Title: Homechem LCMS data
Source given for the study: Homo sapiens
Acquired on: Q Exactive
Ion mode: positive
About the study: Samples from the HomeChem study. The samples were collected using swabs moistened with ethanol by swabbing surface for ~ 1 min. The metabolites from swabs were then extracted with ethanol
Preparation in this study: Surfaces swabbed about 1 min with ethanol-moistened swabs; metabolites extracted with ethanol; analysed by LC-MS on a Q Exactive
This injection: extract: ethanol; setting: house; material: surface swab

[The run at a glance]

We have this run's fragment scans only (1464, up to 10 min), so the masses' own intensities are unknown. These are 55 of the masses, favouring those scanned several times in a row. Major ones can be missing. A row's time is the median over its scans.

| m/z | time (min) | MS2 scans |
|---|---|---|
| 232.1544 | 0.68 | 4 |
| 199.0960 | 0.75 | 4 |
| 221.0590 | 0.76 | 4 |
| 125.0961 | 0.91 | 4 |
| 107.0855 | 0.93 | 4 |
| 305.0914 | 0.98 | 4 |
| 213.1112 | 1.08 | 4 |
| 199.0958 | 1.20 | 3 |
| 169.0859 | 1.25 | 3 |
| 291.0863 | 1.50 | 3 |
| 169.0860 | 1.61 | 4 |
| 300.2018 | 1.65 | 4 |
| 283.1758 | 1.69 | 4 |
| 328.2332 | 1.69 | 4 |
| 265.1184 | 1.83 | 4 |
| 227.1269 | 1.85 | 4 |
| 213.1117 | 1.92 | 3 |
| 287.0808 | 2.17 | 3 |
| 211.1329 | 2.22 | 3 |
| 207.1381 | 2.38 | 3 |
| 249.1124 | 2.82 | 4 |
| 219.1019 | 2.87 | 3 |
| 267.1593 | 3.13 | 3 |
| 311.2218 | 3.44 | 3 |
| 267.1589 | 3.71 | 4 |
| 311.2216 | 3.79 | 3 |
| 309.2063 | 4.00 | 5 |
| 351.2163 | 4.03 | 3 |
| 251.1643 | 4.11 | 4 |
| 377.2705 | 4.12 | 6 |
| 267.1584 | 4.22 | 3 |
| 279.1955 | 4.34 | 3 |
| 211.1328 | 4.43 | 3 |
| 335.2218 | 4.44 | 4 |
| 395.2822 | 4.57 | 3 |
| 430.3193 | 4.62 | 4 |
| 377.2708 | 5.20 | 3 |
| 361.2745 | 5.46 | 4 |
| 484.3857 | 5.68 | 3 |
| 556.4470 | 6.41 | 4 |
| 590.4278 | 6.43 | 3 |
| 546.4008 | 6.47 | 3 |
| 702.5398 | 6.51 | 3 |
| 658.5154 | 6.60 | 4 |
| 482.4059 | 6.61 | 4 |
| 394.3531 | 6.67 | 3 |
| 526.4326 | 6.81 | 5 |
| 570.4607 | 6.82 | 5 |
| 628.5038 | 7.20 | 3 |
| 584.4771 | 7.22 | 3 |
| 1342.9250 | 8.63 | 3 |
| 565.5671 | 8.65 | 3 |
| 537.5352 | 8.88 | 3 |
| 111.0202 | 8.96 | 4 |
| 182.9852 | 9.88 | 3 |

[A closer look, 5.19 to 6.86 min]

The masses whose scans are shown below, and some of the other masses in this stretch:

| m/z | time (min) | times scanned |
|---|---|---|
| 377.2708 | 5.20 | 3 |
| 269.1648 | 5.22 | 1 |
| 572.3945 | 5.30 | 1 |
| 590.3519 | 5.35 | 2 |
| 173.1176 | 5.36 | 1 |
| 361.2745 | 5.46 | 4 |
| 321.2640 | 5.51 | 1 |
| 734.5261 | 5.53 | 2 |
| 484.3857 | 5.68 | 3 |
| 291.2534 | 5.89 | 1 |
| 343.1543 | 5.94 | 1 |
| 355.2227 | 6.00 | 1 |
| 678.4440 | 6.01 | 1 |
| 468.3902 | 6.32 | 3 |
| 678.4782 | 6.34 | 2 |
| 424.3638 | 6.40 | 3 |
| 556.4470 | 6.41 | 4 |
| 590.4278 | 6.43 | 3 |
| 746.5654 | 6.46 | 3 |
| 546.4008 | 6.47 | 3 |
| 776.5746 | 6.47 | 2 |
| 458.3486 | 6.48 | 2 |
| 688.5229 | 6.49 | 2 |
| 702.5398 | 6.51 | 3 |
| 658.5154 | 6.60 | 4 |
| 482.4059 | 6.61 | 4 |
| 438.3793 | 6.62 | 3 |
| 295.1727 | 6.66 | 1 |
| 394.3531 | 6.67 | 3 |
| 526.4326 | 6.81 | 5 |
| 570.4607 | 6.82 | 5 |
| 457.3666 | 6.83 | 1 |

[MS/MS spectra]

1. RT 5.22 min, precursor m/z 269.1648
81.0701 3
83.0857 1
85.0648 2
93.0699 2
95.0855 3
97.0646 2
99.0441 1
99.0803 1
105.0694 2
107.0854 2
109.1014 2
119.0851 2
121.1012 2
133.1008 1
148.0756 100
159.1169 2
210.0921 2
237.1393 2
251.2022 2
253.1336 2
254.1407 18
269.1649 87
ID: Composition C17H21N2O+; not identified further. Class: Benzene and substituted derivatives.
Fragment ions:
- 148.0756: C9H10NO+
- 254.1407: C16H18N2O+•
- 269.1649: precursor

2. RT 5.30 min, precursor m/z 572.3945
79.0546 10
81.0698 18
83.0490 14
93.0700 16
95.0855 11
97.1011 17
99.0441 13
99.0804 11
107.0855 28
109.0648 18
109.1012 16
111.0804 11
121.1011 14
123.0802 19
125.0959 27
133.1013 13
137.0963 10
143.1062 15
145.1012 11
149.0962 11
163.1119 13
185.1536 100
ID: Level 4: C34H54NO6+.
Fragment ions:
- 79.0546: C6H7+
- 81.0698: C6H9+
- 83.0490: C5H7O+
- 93.0700: C7H9+
- 95.0855: C7H11+
- 97.1011: C7H13+
- 99.0441: C5H7O2+
- 99.0804: C6H11O+
- 107.0855: C8H11+
- 109.0648: C7H9O+
- 109.1012: C8H13+
- 111.0804: C7H11O+
- 121.1011: C9H13+
- 123.0802: C8H11O+
- 125.0959: C8H13O+
- 133.1013: C10H13+
- 137.0963: C9H13O+
- 143.1062: C8H15O2+
- 145.1012: C11H13+
- 149.0962: C10H13O+
- 163.1119: C11H15O+
- 185.1536: C11H21O2+

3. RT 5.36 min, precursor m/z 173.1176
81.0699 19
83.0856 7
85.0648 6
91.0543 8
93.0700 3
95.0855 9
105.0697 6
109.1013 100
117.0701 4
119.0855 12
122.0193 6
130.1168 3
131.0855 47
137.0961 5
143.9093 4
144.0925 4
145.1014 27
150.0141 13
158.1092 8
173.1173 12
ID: Likely formula C9H16O3 ([M+H]+, ion C9H17O3+).
Candidates for C9H16O3 [M+H]+, with the chance of each:
- FA 9:1+1O, O=CCCCCCCCC(=O)O 0.08
- 8-oxo-nonanoic acid, CC(=O)CCCCCCC(=O)O 0.03
- something else 0.89
Fragment ions:
- 81.0699: C6H9+ loss of C3H8O3
- 83.0856: C6H11+ loss of C3H6O3
- 85.0648: C5H9O+ loss of C4H8O2
- 91.0543: C7H7+
- 95.0855: C7H11+ loss of C2H6O3
- 105.0697: C8H9+
- 109.1013: C8H13+ loss of CH2O2 + H2O
- 119.0855: C9H11+ loss of 3 H2O
- 137.0961: C9H13O+ loss of 2 H2O
- 173.1173: precursor

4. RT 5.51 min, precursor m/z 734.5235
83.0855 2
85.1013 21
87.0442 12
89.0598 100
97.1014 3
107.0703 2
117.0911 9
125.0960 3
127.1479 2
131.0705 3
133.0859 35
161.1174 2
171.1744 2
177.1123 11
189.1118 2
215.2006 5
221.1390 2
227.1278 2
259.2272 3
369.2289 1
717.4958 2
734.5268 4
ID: Likely formula C35H72O14 ([M+NH4]+, ion C35H76NO14+). Class: Organooxygen compounds.
Candidates for C35H72O14 [M+NH4]+, with the chance of each:
- CCCCCCCCCOCCOCCOCCOCCOCCOCCOCCOCCOCCOCCOCCOCCOCCO 0.48
- something else 0.52
Fragment ions:
- 85.1013: C6H13+
- 87.0442: C4H7O2+
- 89.0598: C4H9O2+
- 117.0911: C6H13O2+
- 133.0859: C6H13O3+
- 177.1123: C8H17O4+
- 215.2006: C13H27O2+
- 734.5268: precursor

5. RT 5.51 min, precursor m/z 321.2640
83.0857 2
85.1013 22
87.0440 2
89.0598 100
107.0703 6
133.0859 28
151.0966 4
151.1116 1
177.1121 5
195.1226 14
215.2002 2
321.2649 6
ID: Composition C17H37O5+; not identified further. Class: Organooxygen compounds.
Fragment ions:
- 85.1013: C6H13+
- 107.0703: C4H11O3+
- 195.1226: C8H19O5+
- 321.2649: precursor

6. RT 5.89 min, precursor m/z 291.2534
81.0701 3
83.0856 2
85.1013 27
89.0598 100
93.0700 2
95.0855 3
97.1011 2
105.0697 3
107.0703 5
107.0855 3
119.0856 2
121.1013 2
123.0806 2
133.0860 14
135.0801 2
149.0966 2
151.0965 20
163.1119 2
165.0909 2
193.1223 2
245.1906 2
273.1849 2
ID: Likely formula C16H34O4 ([M+H]+, ion C16H35O4+). Class: Organooxygen compounds.
Fragment ions:
- 85.1013: C6H13+
- 107.0703: C4H11O3+
- 151.0965: C6H15O4+

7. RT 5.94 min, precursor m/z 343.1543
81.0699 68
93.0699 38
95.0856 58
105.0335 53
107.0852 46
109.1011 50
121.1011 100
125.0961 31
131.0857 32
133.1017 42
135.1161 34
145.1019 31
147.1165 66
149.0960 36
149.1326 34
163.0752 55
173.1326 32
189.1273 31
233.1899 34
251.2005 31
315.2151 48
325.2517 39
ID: Composition C20H23O5+; not identified further.
Fragment ions:
- 81.0699: C6H9+
- 93.0699: C7H9+
- 95.0856: C7H11+
- 105.0335: C7H5O+
- 107.0852: C8H11+
- 109.1011: C8H13+
- 121.1011: C9H13+
- 125.0961: C8H13O+
- 131.0857: C10H11+
- 133.1017: C10H13+
- 135.1161: C10H15+
- 145.1019: C11H13+
- 147.1165: C11H15+
- 149.0960: C10H13O+
- 149.1326: C11H17+
- 163.0752: C10H11O2+
- 173.1326: C13H17+
- 189.1273: C13H17O+

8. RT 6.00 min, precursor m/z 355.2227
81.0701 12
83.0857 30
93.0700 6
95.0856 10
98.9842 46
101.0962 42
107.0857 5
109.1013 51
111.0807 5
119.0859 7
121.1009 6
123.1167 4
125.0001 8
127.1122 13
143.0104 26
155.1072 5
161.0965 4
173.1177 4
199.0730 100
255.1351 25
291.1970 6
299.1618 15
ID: Likely formula C16H35O6P ([M+H]+, ion C16H36O6P+). Class: Organic phosphoric acids and derivatives.
Candidates for C16H35O6P [M+H]+, with the chance of each:
- CCCCOCCOP(=O)(OCCCC)OCCOCCCC (in silico) 0.22
- something else 0.78
Fragment ions:
- 81.0701: C6H9+
- 83.0857: C6H11+
- 93.0700: C7H9+
- 95.0856: C7H11+
- 98.9842: H4O4P+
- 101.0962: C6H13O+
- 107.0857: C8H11+
- 109.1013: C8H13+
- 111.0807: C7H11O+
- 119.0859: C9H11+
- 121.1009: C9H13+
- 123.1167: C9H15+
- 125.0001: C2H6O4P+
- 127.1122: C8H15O+
- 143.0104: C2H8O5P+
- 155.1072: C9H15O2+
- 161.0965: C11H13O+
- 173.1177: C9H17O3+
- 199.0730: C6H16O5P+
- 255.1351: C10H24O5P+
- 299.1618: C12H28O6P+ loss of C4H8

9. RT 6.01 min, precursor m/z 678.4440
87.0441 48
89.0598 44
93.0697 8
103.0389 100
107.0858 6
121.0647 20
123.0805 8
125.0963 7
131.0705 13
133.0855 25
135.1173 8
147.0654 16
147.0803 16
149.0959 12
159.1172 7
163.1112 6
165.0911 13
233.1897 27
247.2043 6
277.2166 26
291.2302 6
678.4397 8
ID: Likely formula C34H60O12 ([M+NH4]+, ion C34H64NO12+).
Candidates for C34H60O12 [M+NH4]+, with the chance of each:
- CC(C)(C)CC(C)(C)c1ccc(OCCOCCOCCOCCOCCOCCOCCOCCOCCOCC(=O)O)cc1 (in silico) 0.13
- CCCCCCCCc1ccc(OCCOCCOCCOCCOCCOCCOCCOCCOCCOCC(=O)O)cc1 0.09
- something else 0.78
Fragment ions:
- 87.0441: C4H7O2+
- 89.0598: C4H9O2+
- 93.0697: C7H9+
- 103.0389: C4H7O3+
- 107.0858: C8H11+
- 121.0647: C8H9O+
- 123.0805: C8H11O+
- 125.0963: C8H13O+
- 131.0705: C6H11O3+
- 133.0855: C6H13O3+
- 135.1173: C10H15+
- 147.0654: C6H11O4+
- 147.0803: C10H11O+
- 149.0959: C10H13O+
- 159.1172: C12H15+
- 163.1112: C11H15O+
- 165.0911: C10H13O2+
- 233.1897: C16H25O+
- 277.2166: C18H29O2+
- 678.4397: precursor

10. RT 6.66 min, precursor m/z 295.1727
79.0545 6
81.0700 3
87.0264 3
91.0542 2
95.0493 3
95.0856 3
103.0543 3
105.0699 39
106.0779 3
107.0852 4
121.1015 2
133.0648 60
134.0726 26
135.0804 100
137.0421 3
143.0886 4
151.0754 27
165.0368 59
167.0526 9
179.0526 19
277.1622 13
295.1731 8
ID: Ion formula probably C17H27O2S+.
Fragment ions:
- 79.0545: C6H7+
- 105.0699: C8H9+
- 107.0852: C8H11+
- 133.0648: C9H9O+
- 134.0726: C9H10O+•
- 135.0804: C9H11O+
- 151.0754: C9H11O2+
- 165.0368: C9H9OS+
- 167.0526: C9H11OS+
- 179.0526: C10H11OS+
- 277.1622: C17H25OS+ loss of H2O
- 295.1731: precursor

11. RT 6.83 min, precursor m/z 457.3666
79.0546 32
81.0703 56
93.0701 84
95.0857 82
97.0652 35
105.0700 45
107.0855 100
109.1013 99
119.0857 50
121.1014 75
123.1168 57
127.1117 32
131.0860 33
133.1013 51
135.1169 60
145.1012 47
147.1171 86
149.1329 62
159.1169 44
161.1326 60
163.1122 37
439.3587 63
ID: Composition C30H49O3+; not identified further.
Fragment ions:
- 79.0546: C6H7+
- 81.0703: C6H9+
- 93.0701: C7H9+
- 95.0857: C7H11+
- 97.0652: C6H9O+
- 105.0700: C8H9+
- 107.0855: C8H11+
- 109.1013: C8H13+
- 119.0857: C9H11+
- 121.1014: C9H13+
- 123.1168: C9H15+
- 127.1117: C8H15O+
- 131.0860: C10H11+
- 133.1013: C10H13+
- 135.1169: C10H15+
- 145.1012: C11H13+
- 147.1171: C11H15+
- 149.1329: C11H17+
- 159.1169: C12H15+
- 161.1326: C12H17+
- 163.1122: C11H15O+
- 439.3587: C30H47O2+ loss of H2O

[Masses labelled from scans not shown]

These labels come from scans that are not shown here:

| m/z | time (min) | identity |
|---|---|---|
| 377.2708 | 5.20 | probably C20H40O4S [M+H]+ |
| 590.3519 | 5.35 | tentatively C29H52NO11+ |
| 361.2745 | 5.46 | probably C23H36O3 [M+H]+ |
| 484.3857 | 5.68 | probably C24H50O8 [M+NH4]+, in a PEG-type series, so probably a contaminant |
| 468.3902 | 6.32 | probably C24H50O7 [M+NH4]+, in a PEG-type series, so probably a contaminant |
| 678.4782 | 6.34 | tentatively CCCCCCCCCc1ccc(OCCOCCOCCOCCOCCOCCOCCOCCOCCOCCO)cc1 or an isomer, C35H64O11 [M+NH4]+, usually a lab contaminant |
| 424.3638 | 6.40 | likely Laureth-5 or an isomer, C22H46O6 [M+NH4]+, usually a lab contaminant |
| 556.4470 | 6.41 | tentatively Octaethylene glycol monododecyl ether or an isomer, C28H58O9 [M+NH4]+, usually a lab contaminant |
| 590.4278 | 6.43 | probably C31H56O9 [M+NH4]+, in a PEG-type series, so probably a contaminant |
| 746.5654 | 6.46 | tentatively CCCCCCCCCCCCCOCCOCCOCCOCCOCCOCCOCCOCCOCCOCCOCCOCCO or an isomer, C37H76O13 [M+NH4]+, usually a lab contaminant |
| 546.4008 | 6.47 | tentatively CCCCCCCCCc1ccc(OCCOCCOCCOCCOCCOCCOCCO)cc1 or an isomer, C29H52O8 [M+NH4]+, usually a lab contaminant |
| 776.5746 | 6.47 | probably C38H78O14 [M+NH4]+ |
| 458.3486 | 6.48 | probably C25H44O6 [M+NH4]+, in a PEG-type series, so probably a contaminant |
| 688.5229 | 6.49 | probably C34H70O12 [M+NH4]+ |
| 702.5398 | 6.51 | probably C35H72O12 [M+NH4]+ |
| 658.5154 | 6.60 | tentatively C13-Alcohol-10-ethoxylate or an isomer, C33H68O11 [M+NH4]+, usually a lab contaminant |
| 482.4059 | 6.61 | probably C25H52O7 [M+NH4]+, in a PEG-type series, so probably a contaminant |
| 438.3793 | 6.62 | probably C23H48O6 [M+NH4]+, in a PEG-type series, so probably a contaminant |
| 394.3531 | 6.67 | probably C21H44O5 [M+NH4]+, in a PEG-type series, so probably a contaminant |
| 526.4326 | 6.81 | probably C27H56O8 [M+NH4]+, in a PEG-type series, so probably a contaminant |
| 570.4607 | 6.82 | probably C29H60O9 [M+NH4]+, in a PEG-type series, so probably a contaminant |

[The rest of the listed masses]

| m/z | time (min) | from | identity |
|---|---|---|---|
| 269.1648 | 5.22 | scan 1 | C17H21N2O+ |
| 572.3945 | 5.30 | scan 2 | C34H54NO6+ |
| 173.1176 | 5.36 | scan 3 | probably C9H16O3 [M+H]+ |
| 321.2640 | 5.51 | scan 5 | C17H37O5+ |
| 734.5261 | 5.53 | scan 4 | probably C35H72O14 [M+NH4]+, in a PEG-type series, so probably a contaminant |
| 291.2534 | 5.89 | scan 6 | probably C16H34O4 [M+H]+ |
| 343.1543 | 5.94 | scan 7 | C20H23O5+ |
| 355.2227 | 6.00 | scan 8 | probably C16H35O6P [M+H]+ |
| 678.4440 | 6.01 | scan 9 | probably C34H60O12 [M+NH4]+ |
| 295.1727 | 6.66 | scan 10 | tentatively C17H27O2S+ |
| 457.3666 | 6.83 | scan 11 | C30H49O3+ |